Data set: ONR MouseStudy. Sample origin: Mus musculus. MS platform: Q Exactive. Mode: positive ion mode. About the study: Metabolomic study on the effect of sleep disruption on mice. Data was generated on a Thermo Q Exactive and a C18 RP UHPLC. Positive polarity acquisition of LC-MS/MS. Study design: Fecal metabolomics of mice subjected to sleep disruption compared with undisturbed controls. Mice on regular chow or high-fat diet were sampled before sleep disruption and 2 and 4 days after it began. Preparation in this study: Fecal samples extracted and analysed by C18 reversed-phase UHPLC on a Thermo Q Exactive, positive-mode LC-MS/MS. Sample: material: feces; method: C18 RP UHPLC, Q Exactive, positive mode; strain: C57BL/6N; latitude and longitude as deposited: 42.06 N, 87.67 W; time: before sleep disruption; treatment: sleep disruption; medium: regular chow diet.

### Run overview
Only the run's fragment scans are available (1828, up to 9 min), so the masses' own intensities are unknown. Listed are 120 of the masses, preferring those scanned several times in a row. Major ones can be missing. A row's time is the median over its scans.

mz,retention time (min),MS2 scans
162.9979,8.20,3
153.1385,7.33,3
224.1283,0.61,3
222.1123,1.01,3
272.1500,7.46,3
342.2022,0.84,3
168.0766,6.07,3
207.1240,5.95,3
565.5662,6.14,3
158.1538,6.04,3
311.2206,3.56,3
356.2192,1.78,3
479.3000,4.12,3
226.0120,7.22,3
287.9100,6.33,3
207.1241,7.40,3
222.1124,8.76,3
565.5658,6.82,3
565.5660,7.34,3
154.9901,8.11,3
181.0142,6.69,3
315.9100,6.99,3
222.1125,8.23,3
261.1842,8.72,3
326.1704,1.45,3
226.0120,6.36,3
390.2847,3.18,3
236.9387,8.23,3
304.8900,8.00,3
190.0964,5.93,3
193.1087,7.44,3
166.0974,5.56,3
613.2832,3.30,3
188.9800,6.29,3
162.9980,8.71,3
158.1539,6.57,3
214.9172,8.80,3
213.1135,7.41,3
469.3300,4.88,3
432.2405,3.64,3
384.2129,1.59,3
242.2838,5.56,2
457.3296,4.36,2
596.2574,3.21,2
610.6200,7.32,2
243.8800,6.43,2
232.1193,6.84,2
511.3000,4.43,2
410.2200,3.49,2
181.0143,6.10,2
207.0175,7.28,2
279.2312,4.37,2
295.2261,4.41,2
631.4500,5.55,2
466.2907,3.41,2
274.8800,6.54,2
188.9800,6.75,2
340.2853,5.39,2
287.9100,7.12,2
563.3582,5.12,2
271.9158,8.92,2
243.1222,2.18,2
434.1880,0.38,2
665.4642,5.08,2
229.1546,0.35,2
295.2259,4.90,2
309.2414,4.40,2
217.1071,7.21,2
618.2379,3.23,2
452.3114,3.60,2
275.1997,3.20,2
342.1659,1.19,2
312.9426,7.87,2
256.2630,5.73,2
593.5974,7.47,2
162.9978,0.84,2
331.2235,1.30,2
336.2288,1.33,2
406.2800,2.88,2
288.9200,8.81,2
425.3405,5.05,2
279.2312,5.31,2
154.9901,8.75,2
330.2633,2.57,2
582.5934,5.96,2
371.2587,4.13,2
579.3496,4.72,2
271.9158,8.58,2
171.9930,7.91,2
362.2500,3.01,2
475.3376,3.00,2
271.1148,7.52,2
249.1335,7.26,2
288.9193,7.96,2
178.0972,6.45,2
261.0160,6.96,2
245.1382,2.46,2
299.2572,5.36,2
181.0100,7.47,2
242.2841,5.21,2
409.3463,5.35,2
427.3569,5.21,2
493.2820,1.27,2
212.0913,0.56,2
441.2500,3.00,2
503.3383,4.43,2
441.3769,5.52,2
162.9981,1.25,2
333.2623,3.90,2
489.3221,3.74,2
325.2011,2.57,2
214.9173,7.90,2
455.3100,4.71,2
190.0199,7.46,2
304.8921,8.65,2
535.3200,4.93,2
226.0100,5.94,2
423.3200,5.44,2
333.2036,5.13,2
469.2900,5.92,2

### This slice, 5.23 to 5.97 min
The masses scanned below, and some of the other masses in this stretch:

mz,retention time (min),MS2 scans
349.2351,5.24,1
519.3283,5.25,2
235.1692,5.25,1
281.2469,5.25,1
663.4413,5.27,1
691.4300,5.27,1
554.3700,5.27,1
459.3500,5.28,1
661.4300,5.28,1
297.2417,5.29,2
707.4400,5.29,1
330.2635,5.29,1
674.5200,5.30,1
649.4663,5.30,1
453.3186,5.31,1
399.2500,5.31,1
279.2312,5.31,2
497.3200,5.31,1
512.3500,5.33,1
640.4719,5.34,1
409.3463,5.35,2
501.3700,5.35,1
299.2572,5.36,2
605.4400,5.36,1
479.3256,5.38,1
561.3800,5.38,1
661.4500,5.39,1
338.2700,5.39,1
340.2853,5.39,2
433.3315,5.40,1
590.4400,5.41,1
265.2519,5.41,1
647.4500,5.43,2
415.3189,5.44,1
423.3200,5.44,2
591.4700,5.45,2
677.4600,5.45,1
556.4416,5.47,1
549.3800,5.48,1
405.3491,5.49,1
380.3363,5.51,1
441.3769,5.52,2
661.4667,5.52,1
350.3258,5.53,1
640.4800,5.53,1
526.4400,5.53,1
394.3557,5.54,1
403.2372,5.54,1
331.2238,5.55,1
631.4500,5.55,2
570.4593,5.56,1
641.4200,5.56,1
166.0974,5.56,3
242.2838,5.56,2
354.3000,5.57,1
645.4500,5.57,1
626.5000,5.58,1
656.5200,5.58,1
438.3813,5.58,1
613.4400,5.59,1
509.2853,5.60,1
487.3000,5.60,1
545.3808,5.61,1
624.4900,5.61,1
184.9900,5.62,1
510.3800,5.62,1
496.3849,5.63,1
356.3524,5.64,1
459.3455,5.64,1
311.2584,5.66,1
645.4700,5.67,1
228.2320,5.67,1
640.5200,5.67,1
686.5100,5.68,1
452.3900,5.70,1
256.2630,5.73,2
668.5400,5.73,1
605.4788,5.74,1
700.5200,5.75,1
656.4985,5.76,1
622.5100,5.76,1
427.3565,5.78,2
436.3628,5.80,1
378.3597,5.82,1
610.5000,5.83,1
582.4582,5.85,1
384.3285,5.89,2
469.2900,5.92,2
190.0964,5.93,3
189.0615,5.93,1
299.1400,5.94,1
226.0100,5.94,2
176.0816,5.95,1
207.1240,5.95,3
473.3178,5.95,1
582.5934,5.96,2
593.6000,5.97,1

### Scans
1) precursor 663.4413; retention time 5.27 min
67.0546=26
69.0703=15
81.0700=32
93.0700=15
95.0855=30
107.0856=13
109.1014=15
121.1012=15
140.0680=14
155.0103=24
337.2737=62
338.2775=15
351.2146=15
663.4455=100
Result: By mass alone: 109.1014 C8H13+, 107.0856 C8H11+, 95.0855 C7H11+, 93.0700 C7H9+, 81.0700 C6H9+, 69.0703 C5H9+, 67.0546 C5H7+.

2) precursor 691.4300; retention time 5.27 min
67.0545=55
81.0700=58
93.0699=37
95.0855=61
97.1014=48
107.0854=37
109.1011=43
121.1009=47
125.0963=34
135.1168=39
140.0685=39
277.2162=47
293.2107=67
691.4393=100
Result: By mass alone: 135.1168 C10H15+, 109.1011 C8H13+, 107.0854 C8H11+, 97.1014 C7H13+, 95.0855 C7H11+, 93.0699 C7H9+, 81.0700 C6H9+, 67.0545 C5H7+.

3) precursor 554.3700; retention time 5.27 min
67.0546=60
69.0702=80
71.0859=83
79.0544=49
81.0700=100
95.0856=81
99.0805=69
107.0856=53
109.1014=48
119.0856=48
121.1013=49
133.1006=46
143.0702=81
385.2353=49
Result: By mass alone: 119.0856 C9H11+, 109.1014 C8H13+, 107.0856 C8H11+, 95.0856 C7H11+, 81.0700 C6H9+, 79.0544 C6H7+, 71.0859 C5H11+, 69.0702 C5H9+, 67.0546 C5H7+. Ranked ion formulas (unconfirmed): C30H52NO8+, score 0.23.

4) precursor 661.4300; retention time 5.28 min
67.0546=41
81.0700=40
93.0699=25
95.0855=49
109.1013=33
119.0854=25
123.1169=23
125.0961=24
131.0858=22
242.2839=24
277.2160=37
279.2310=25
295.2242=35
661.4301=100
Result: Best ion formula, uncertain: C38H61O9+.
Assigned peaks:
  m/z 67.0546 C5H7+
  m/z 81.0700 C6H9+
  m/z 93.0699 C7H9+
  m/z 95.0855 C7H11+
  m/z 109.1013 C8H13+
  m/z 119.0854 C9H11+
  m/z 123.1169 C9H15+
  m/z 125.0961 C8H13O+
  m/z 131.0858 C10H11+
  m/z 277.2160 C18H29O2+
  m/z 279.2310 C18H31O2+
  m/z 661.4301 C38H61O9+ precursor

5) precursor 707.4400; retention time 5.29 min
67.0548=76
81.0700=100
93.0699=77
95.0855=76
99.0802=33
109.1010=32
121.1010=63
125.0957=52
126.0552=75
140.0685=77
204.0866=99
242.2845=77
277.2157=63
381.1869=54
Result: By mass alone: 126.0552 C6H8NO2+, 109.1010 C8H13+, 95.0855 C7H11+, 93.0699 C7H9+, 81.0700 C6H9+, 67.0548 C5H7+.

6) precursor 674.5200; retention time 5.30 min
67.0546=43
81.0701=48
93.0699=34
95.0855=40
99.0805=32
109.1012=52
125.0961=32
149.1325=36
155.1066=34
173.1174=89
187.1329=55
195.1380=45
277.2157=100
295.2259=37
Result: By mass alone: 149.1325 C11H17+, 109.1012 C8H13+, 95.0855 C7H11+, 93.0699 C7H9+, 81.0701 C6H9+, 67.0546 C5H7+. Ranked ion formulas (unconfirmed): C37H72NO9+, score 0.43.

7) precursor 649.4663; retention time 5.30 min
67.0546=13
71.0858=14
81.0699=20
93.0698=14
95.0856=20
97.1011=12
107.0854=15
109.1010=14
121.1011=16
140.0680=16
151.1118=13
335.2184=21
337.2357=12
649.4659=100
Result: Best ion formula, uncertain: C38H65O8+. This ion alone may not settle the call.
Assigned peaks:
  m/z 67.0546 C5H7+
  m/z 71.0858 C5H11+
  m/z 81.0699 C6H9+
  m/z 93.0698 C7H9+
  m/z 95.0856 C7H11+
  m/z 97.1011 C7H13+
  m/z 107.0854 C8H11+
  m/z 109.1010 C8H13+
  m/z 151.1118 C10H15O+
  m/z 337.2357 C20H33O4+
  m/z 649.4659 C38H65O8+ precursor

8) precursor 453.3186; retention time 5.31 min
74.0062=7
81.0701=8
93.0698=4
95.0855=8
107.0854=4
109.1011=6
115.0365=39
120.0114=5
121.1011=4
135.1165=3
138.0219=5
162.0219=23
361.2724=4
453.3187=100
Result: Best ion formula, uncertain: C24H46NaO6+.
Assigned peaks:
  m/z 81.0701 C6H9+
  m/z 93.0698 C7H9+
  m/z 95.0855 C7H11+
  m/z 107.0854 C8H11+
  m/z 109.1011 C8H13+
  m/z 115.0365 C3H8NaO3+
  m/z 135.1165 C10H15+
  m/z 453.3187 C24H46NaO6+ precursor

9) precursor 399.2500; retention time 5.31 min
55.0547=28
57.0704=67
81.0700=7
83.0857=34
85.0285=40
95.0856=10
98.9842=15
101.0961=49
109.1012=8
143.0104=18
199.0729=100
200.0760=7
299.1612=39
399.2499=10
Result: [M+H]+ of C18H39O7P, probably Tri(butoxyethyl)phosphate, CCCCOCCOP(=O)(OCCOCCCC)OCCOCCCC.
Candidates for C18H39O7P [M+H]+, with the chance of each:
  Tri(butoxyethyl)phosphate, CCCCOCCOP(=O)(OCCOCCCC)OCCOCCCC: 84%
  not listed: 16%
Assigned peaks:
  m/z 55.0547 C4H7+
  m/z 57.0704 C4H9+
  m/z 81.0700 C6H9+
  m/z 83.0857 C6H11+
  m/z 85.0285 C4H5O2+
  m/z 95.0856 C7H11+
  m/z 98.9842 H4O4P+
  m/z 101.0961 C6H13O+
  m/z 109.1012 C8H13+
  m/z 143.0104 C2H8O5P+
  m/z 199.0729 C6H16O5P+
  m/z 299.1612 C12H28O6P+
  m/z 399.2499 C18H40O7P+ precursor

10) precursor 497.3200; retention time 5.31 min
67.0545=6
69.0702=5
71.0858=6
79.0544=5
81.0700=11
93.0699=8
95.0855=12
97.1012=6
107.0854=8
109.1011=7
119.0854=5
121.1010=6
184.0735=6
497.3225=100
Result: By mass alone: 119.0854 C9H11+, 109.1011 C8H13+, 107.0854 C8H11+, 97.1012 C7H13+, 95.0855 C7H11+, 93.0699 C7H9+, 81.0700 C6H9+, 79.0544 C6H7+, 71.0858 C5H11+, 69.0702 C5H9+, 67.0545 C5H7+. Ranked ion formulas (unconfirmed): C26H45N2O7+, score 0.10.

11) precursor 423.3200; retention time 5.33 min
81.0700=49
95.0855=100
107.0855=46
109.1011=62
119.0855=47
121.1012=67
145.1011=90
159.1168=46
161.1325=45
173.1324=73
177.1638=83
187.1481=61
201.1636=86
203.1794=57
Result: By mass alone: 173.1324 C13H17+, 161.1325 C12H17+, 159.1168 C12H15+, 145.1011 C11H13+, 119.0855 C9H11+, 109.1011 C8H13+, 107.0855 C8H11+, 95.0855 C7H11+, 81.0700 C6H9+. Ranked ion formulas (unconfirmed): C24H43N2O4+, score 0.40.

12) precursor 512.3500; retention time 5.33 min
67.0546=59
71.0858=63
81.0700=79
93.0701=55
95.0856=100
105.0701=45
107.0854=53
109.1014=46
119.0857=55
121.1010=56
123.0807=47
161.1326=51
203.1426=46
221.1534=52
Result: By mass alone: 161.1326 C12H17+, 123.0807 C8H11O+, 119.0857 C9H11+, 109.1014 C8H13+, 107.0854 C8H11+, 105.0701 C8H9+, 95.0856 C7H11+, 93.0701 C7H9+, 81.0700 C6H9+, 71.0858 C5H11+, 67.0546 C5H7+. Ranked ion formulas (unconfirmed): C28H51NO5P+, score 0.16; C35H46NO2+, score 0.09. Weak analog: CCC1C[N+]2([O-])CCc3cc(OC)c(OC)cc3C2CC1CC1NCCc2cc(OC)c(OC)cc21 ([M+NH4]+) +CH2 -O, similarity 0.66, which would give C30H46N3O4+.

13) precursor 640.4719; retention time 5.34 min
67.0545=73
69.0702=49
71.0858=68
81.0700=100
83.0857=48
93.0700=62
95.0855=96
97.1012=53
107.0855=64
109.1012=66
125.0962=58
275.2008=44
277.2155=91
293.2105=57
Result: Best ion formula, uncertain: C36H66NO8+.
Assigned peaks:
  m/z 67.0545 C5H7+
  m/z 69.0702 C5H9+
  m/z 71.0858 C5H11+
  m/z 81.0700 C6H9+
  m/z 83.0857 C6H11+
  m/z 93.0700 C7H9+
  m/z 95.0855 C7H11+
  m/z 97.1012 C7H13+
  m/z 107.0855 C8H11+
  m/z 109.1012 C8H13+
  m/z 125.0962 C8H13O+
  m/z 275.2008 C18H27O2+
  m/z 277.2155 C18H29O2+
  m/z 293.2105 C18H29O3+

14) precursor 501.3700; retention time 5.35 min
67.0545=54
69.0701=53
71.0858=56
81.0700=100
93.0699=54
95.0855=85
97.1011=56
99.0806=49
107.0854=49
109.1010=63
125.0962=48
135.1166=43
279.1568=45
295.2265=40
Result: By mass alone: 135.1166 C10H15+, 109.1010 C8H13+, 107.0854 C8H11+, 97.1011 C7H13+, 95.0855 C7H11+, 93.0699 C7H9+, 81.0700 C6H9+, 71.0858 C5H11+, 69.0701 C5H9+, 67.0545 C5H7+. Ranked ion formulas (unconfirmed): C28H54O5P+, score 0.21; C35H49O2+, score 0.13; C30H49N2O4+, score 0.09.

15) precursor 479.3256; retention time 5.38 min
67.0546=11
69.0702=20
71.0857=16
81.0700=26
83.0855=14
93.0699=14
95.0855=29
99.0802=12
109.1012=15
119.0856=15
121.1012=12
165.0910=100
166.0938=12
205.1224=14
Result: By mass alone: 119.0856 C9H11+, 109.1012 C8H13+, 95.0855 C7H11+, 93.0699 C7H9+, 83.0855 C6H11+, 81.0700 C6H9+, 71.0857 C5H11+, 69.0702 C5H9+, 67.0546 C5H7+. Ranked ion formulas (unconfirmed): C30H43N2O3+, score 0.19.

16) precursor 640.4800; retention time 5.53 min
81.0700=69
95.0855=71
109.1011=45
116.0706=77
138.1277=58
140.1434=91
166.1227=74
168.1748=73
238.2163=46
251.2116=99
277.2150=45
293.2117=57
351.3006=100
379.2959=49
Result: Best ion formula, uncertain: C36H66NO8+. A better scan would help confirm this.
Assigned peaks:
  m/z 81.0700 C6H9+
  m/z 95.0855 C7H11+
  m/z 109.1011 C8H13+
  m/z 166.1227 C10H16NO+
  m/z 168.1748 C11H22N+
  m/z 238.2163 C15H28NO+
  m/z 277.2150 C18H29O2+
  m/z 293.2117 C18H29O3+

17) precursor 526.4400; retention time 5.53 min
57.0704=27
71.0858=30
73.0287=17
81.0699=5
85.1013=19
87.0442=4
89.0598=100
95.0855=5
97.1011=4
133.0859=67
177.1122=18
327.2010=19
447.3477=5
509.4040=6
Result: By mass alone: 89.0598 C4H9O2+, 85.1013 C6H13+, 73.0287 C3H5O2+, 71.0858 C5H11+, 57.0704 C4H9+. Possible markers: 89.0598 (polyethylene glycol unit).

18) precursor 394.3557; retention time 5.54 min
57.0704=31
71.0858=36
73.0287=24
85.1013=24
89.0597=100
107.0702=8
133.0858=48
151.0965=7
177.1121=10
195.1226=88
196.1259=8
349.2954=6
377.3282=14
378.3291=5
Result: C21H48NO5+; most likely C21H44O5 as [M+NH4]+. No structure assigned. Class: Organooxygen compounds.
Assigned peaks:
  m/z 57.0704 C4H9+
  m/z 71.0858 C5H11+
  m/z 73.0287 C3H5O2+
  m/z 85.1013 C6H13+
  m/z 107.0702 C4H11O3+
  m/z 151.0965 C6H15O4+
  m/z 195.1226 C8H19O5+
  m/z 349.2954 C19H41O5+
  m/z 377.3282 C21H45O5+

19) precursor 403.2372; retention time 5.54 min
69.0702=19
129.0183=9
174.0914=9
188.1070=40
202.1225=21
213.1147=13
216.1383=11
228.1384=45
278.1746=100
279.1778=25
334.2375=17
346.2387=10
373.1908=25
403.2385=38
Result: By mass alone: 69.0702 C5H9+.

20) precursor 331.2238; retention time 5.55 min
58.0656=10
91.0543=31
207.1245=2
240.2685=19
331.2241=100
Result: Tentatively the lipid FA 18:3;O methyl ester (C19H32O3, [M+Na]+). This ion alone may not settle the call.
Assigned peaks:
  m/z 91.0543 C7H7+
  m/z 331.2241 C19H32NaO3+ precursor

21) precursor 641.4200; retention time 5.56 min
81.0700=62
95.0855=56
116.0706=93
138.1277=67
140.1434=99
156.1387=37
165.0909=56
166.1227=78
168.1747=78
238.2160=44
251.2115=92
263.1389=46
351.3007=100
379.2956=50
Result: By mass alone: 168.1747 C11H22N+, 156.1387 C9H18NO+, 140.1434 C9H18N+, 138.1277 C9H16N+, 116.0706 C5H10NO2+, 95.0855 C7H11+, 81.0700 C6H9+.

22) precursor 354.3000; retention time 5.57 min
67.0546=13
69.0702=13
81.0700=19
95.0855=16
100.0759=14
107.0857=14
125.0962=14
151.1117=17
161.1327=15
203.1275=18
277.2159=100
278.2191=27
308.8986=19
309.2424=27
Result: Tentatively the lipid FA 21:3;O (C21H36O3, [M+NH4]+).
Assigned peaks:
  m/z 67.0546 C5H7+
  m/z 69.0702 C5H9+
  m/z 81.0700 C6H9+
  m/z 95.0855 C7H11+
  m/z 107.0857 C8H11+
  m/z 125.0962 C8H13O+
  m/z 151.1117 C10H15O+
  m/z 161.1327 C12H17+
  m/z 277.2159 C18H29O2+
  m/z 309.2424 C19H33O3+

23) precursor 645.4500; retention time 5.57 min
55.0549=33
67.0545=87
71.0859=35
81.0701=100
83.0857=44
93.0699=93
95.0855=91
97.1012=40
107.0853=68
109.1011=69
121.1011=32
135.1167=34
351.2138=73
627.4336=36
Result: Best ion formula, uncertain: C35H66O8P+.
Candidates for C35H65O8P [M+H]+, with the chance of each:
  CCCCCC=CCCCCCCCC(=O)OCC(COP(=O)(O)OC)OC(=O)CCCCCCCC=CCCCCCC: 14%
  CCCC=CCCCCCCCC(=O)OCC(COP(=O)(O)OC)OC(=O)CCCCCCCC=CCCCCCCCC: 8%
  CCCC=CCCCCCCCC(=O)OC(COC(=O)CCCCCCCC=CCCCCCCCC)COP(=O)(O)OC: 5%
  not listed: 73%
Assigned peaks:
  m/z 55.0549 C4H7+
  m/z 67.0545 C5H7+
  m/z 71.0859 C5H11+
  m/z 81.0701 C6H9+
  m/z 83.0857 C6H11+
  m/z 93.0699 C7H9+
  m/z 95.0855 C7H11+
  m/z 97.1012 C7H13+
  m/z 107.0853 C8H11+
  m/z 109.1011 C8H13+
  m/z 135.1167 C10H15+

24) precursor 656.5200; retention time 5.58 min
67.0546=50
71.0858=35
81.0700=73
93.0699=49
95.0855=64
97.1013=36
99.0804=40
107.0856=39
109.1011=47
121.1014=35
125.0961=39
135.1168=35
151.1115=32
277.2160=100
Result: By mass alone: 135.1168 C10H15+, 109.1011 C8H13+, 107.0856 C8H11+, 97.1013 C7H13+, 95.0855 C7H11+, 93.0699 C7H9+, 81.0700 C6H9+, 71.0858 C5H11+, 67.0546 C5H7+. Ranked ion formulas (unconfirmed): C36H70N3O7+, score 0.20; C41H70NO5+, score 0.08.

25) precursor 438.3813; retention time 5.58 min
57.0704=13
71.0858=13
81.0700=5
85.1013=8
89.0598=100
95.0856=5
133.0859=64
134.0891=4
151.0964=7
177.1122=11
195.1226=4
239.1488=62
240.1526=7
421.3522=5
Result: C23H52NO6+; most likely C23H48O6 as [M+NH4]+. No structure assigned. Class: Organooxygen compounds.
Candidates for C23H48O6 [M+NH4]+, with the chance of each:
  2-[2-[2-[2-(2-tridecoxyethoxy)ethoxy]ethoxy]ethoxy]ethanol, CCCCCCCCCCCCCOCCOCCOCCOCCOCCO: 13%
  CCCCCCCCCCCC(C)OCCOCCOCCOCCOCCO (in silico): 8%
  CCCCCCCC(CCCCC)OCCOCCOCCOCCOCCO: 3%
  not listed: 76%
Assigned peaks:
  m/z 57.0704 C4H9+
  m/z 71.0858 C5H11+
  m/z 81.0700 C6H9+
  m/z 85.1013 C6H13+
  m/z 95.0856 C7H11+
  m/z 151.0964 C6H15O4+
  m/z 195.1226 C8H19O5+
  m/z 239.1488 C10H23O6+
  m/z 421.3522 C23H49O6+

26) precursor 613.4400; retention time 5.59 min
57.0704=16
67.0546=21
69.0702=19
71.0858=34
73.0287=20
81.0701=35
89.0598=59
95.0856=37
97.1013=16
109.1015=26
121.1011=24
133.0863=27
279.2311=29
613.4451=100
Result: C36H62NaO6+; most likely C36H62O6 as [M+Na]+. No structure assigned.
Assigned peaks:
  m/z 57.0704 C4H9+
  m/z 67.0546 C5H7+
  m/z 69.0702 C5H9+
  m/z 71.0858 C5H11+
  m/z 73.0287 C3H5O2+
  m/z 81.0701 C6H9+
  m/z 95.0856 C7H11+
  m/z 97.1013 C7H13+
  m/z 109.1015 C8H13+
  m/z 613.4451 C36H62NaO6+ precursor

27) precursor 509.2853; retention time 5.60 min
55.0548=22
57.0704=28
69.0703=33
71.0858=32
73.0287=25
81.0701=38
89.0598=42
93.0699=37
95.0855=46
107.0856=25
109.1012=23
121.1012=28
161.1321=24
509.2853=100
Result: Best ion formula, uncertain: C29H42NaO6+. This ion alone may not settle the call.
Assigned peaks:
  m/z 55.0548 C4H7+
  m/z 57.0704 C4H9+
  m/z 69.0703 C5H9+
  m/z 71.0858 C5H11+
  m/z 73.0287 C3H5O2+
  m/z 81.0701 C6H9+
  m/z 93.0699 C7H9+
  m/z 95.0855 C7H11+
  m/z 107.0856 C8H11+
  m/z 109.1012 C8H13+
  m/z 161.1321 C12H17+
  m/z 509.2853 C29H42NaO6+ precursor

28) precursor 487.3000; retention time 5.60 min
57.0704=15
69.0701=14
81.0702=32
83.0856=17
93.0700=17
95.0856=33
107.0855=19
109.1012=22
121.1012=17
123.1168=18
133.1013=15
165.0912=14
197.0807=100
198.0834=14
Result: By mass alone: 123.1168 C9H15+, 109.1012 C8H13+, 107.0855 C8H11+, 95.0856 C7H11+, 93.0700 C7H9+, 83.0856 C6H11+, 81.0702 C6H9+, 69.0701 C5H9+, 57.0704 C4H9+. Ranked ion formulas (unconfirmed): C24H43N2O8+, score 0.16. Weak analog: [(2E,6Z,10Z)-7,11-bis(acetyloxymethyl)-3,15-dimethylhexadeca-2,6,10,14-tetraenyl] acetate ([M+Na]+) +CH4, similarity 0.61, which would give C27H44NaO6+.

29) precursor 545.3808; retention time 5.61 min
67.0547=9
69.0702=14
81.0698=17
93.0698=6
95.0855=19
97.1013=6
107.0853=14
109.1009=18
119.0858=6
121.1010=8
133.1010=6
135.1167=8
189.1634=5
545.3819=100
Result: By mass alone: 135.1167 C10H15+, 119.0858 C9H11+, 109.1009 C8H13+, 107.0853 C8H11+, 97.1013 C7H13+, 95.0855 C7H11+, 93.0698 C7H9+, 81.0698 C6H9+, 69.0702 C5H9+, 67.0547 C5H7+.

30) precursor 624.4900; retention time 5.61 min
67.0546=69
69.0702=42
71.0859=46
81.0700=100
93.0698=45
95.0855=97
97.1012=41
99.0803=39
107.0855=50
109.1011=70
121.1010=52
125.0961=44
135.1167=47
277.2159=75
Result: By mass alone: 135.1167 C10H15+, 109.1011 C8H13+, 107.0855 C8H11+, 97.1012 C7H13+, 95.0855 C7H11+, 93.0698 C7H9+, 81.0700 C6H9+, 71.0859 C5H11+, 69.0702 C5H9+, 67.0546 C5H7+.

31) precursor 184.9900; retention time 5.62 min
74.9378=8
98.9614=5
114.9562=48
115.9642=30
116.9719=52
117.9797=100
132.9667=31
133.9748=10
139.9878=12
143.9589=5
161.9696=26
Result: Likely inorganic or metal-containing ion.

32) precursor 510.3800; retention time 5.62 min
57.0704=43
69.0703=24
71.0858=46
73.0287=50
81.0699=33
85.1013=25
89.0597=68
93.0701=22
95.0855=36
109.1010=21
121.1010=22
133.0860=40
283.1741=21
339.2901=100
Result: Ranked ion formulas (unconfirmed): C29H52NO6+, score 0.56. If C29H52NO6+: assigned product ions: 339.2901 C21H39O3+, 109.1010 C8H13+, 95.0855 C7H11+, 93.0701 C7H9+, 85.1013 C6H13+, 81.0699 C6H9+, 73.0287 C3H5O2+, 71.0858 C5H11+, 69.0703 C5H9+, 57.0704 C4H9+.

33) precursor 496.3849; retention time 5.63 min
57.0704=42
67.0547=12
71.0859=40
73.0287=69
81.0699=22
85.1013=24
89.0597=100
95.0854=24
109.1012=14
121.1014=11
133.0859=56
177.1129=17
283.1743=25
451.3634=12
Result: Best ion formula, uncertain: C25H54NO8+.
Assigned peaks:
  m/z 57.0704 C4H9+
  m/z 67.0547 C5H7+
  m/z 71.0859 C5H11+
  m/z 73.0287 C3H5O2+
  m/z 81.0699 C6H9+
  m/z 85.1013 C6H13+
  m/z 89.0597 C4H9O2+
  m/z 95.0854 C7H11+
  m/z 109.1012 C8H13+
  m/z 177.1129 C8H17O4+
  m/z 283.1743 C12H27O7+
  m/z 451.3634 C24H51O7+

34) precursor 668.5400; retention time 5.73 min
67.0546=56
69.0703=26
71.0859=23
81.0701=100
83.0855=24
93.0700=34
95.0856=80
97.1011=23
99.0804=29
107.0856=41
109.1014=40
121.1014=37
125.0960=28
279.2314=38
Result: C39H74NO7+; most likely C39H70O7 as [M+NH4]+. No structure assigned. A better scan would help confirm this.
Assigned peaks:
  m/z 67.0546 C5H7+
  m/z 69.0703 C5H9+
  m/z 71.0859 C5H11+
  m/z 81.0701 C6H9+
  m/z 83.0855 C6H11+
  m/z 93.0700 C7H9+
  m/z 95.0856 C7H11+
  m/z 97.1011 C7H13+
  m/z 99.0804 C6H11O+
  m/z 107.0856 C8H11+
  m/z 109.1014 C8H13+
  m/z 125.0960 C8H13O+
  m/z 279.2314 C18H31O2+

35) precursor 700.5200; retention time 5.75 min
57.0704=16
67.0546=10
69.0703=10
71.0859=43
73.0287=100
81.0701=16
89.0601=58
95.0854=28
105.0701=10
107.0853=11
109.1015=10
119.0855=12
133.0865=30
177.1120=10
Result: C35H74NO12+; most likely C35H70O12 as [M+NH4]+. No structure assigned. A better scan would help confirm this.
Candidates for C35H70O12 [M+NH4]+, with the chance of each:
  CCCCCCCCCCCCOCCOCCOCCOCCOCCOCCOCCOCCOCCOCCC(=O)OCC: 9%
  CCCCCCCCCCCCCOCCOCCOCCOCCOCCOCCOCCOCCOCCOCCC(=O)OC: 6%
  not listed: 85%
Assigned peaks:
  m/z 57.0704 C4H9+
  m/z 67.0546 C5H7+
  m/z 69.0703 C5H9+
  m/z 71.0859 C5H11+
  m/z 73.0287 C3H5O2+
  m/z 81.0701 C6H9+
  m/z 89.0601 C4H9O2+
  m/z 95.0854 C7H11+
  m/z 105.0701 C8H9+
  m/z 107.0853 C8H11+
  m/z 109.1015 C8H13+
  m/z 119.0855 C9H11+
  m/z 177.1120 C8H17O4+

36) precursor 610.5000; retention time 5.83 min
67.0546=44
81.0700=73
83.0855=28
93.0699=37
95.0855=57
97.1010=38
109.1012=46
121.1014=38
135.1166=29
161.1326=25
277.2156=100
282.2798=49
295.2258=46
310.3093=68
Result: Best ion formula, uncertain: C36H68NO6+. A better scan would help confirm this.
Assigned peaks:
  m/z 67.0546 C5H7+
  m/z 81.0700 C6H9+
  m/z 83.0855 C6H11+
  m/z 93.0699 C7H9+
  m/z 95.0855 C7H11+
  m/z 97.1010 C7H13+
  m/z 109.1012 C8H13+
  m/z 135.1166 C10H15+
  m/z 161.1326 C12H17+
  m/z 277.2156 C18H29O2+
  m/z 282.2798 C18H36NO+
  m/z 295.2258 C18H31O3+
  m/z 310.3093 C20H40NO+

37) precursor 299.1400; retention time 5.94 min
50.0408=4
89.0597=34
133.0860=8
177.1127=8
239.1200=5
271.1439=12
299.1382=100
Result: C17H19N2O3+; most likely C17H18N2O3 as [M+H]+. No structure assigned. A better scan would help confirm this.
Assigned peaks:
  m/z 271.1439 C16H19N2O2+
  m/z 299.1382 C17H19N2O3+ precursor

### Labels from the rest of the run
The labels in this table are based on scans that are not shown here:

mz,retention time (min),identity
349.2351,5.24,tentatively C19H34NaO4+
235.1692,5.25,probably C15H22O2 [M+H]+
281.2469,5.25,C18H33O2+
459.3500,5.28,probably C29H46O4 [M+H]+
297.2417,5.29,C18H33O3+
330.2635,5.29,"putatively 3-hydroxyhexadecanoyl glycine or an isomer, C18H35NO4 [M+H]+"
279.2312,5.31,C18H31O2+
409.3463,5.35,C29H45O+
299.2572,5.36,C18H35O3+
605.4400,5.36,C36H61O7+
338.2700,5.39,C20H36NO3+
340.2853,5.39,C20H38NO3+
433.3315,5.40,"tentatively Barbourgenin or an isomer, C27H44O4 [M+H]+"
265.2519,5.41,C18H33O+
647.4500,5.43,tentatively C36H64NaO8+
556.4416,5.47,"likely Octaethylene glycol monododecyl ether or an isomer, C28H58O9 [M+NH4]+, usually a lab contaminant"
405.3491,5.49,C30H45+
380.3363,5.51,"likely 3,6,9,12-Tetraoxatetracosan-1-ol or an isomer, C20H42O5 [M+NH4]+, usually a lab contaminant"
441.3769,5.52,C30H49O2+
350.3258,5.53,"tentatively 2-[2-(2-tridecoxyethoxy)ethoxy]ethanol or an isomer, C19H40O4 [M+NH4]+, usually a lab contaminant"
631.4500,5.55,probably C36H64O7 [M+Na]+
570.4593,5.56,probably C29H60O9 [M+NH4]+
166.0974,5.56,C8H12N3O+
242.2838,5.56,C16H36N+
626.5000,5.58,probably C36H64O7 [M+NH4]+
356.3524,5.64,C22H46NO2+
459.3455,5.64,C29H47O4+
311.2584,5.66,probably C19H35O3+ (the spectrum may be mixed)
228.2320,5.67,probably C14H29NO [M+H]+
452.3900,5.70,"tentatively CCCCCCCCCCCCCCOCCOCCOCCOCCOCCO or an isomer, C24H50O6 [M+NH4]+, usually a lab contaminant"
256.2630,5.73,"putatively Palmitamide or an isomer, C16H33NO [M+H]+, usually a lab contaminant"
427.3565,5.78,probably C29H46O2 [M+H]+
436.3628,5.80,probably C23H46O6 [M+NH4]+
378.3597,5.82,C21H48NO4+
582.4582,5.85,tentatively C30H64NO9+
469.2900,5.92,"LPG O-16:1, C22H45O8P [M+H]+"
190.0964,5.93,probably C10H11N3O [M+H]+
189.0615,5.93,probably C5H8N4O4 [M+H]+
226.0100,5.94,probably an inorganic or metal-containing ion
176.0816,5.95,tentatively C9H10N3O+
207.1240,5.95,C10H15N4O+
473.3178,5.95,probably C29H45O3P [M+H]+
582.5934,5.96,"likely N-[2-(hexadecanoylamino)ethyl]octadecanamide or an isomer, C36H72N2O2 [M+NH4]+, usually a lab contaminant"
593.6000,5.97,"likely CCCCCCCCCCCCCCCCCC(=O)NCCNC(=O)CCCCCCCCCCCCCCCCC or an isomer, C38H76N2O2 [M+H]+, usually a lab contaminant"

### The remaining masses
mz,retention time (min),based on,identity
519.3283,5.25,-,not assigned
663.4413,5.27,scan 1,not assigned
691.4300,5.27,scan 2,not assigned
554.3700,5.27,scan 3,not assigned
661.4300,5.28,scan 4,tentatively C38H61O9+
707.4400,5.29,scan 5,not assigned
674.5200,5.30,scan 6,not assigned
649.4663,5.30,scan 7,tentatively C38H65O8+
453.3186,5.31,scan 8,tentatively C24H46NaO6+
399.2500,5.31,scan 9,"likely Tri(butoxyethyl)phosphate, C18H39O7P [M+H]+, usually a lab contaminant"
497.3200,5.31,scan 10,not assigned
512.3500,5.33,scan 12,not assigned
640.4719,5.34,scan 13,tentatively C36H66NO8+
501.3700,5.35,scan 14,not assigned
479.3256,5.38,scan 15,not assigned
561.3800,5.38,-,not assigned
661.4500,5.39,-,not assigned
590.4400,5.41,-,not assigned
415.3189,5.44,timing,probably [M+H-H2O]+ of the molecule that gives 433.3315 (tentatively Barbourgenin or an isomer)
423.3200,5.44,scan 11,not assigned
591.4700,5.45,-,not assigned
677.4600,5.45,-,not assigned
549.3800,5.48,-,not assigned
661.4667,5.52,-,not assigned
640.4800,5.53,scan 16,tentatively C36H66NO8+
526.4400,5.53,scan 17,not assigned
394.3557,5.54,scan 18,probably C21H44O5 [M+NH4]+
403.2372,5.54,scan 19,not assigned
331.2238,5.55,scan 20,"tentatively FA 18:3;O methyl ester, C19H32O3 [M+Na]+"
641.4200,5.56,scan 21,not assigned
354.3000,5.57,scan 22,"tentatively FA 21:3;O, C21H36O3 [M+NH4]+"
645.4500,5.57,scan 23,tentatively C35H66O8P+
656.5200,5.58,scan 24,not assigned
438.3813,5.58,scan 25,probably C23H48O6 [M+NH4]+
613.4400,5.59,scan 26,probably C36H62O6 [M+Na]+
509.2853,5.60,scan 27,tentatively C29H42NaO6+
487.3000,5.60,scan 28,not assigned
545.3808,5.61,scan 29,not assigned
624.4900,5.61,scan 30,not assigned
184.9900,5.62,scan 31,probably an inorganic or metal-containing ion
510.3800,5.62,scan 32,not assigned
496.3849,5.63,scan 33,tentatively C25H54NO8+
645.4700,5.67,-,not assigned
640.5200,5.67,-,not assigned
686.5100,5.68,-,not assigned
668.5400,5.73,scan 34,probably C39H70O7 [M+NH4]+
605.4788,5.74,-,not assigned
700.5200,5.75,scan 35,probably C35H70O12 [M+NH4]+
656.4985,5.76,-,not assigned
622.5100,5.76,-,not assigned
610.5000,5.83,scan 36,tentatively C36H68NO6+
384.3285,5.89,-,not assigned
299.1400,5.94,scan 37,probably C17H18N2O3 [M+H]+

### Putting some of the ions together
- At 5.40 min, 2 masses probably come from one molecule, tentatively Barbourgenin or an isomer (C27H44O4): 433.3315 [M+H]+ and 415.3189 [M+H-H2O]+.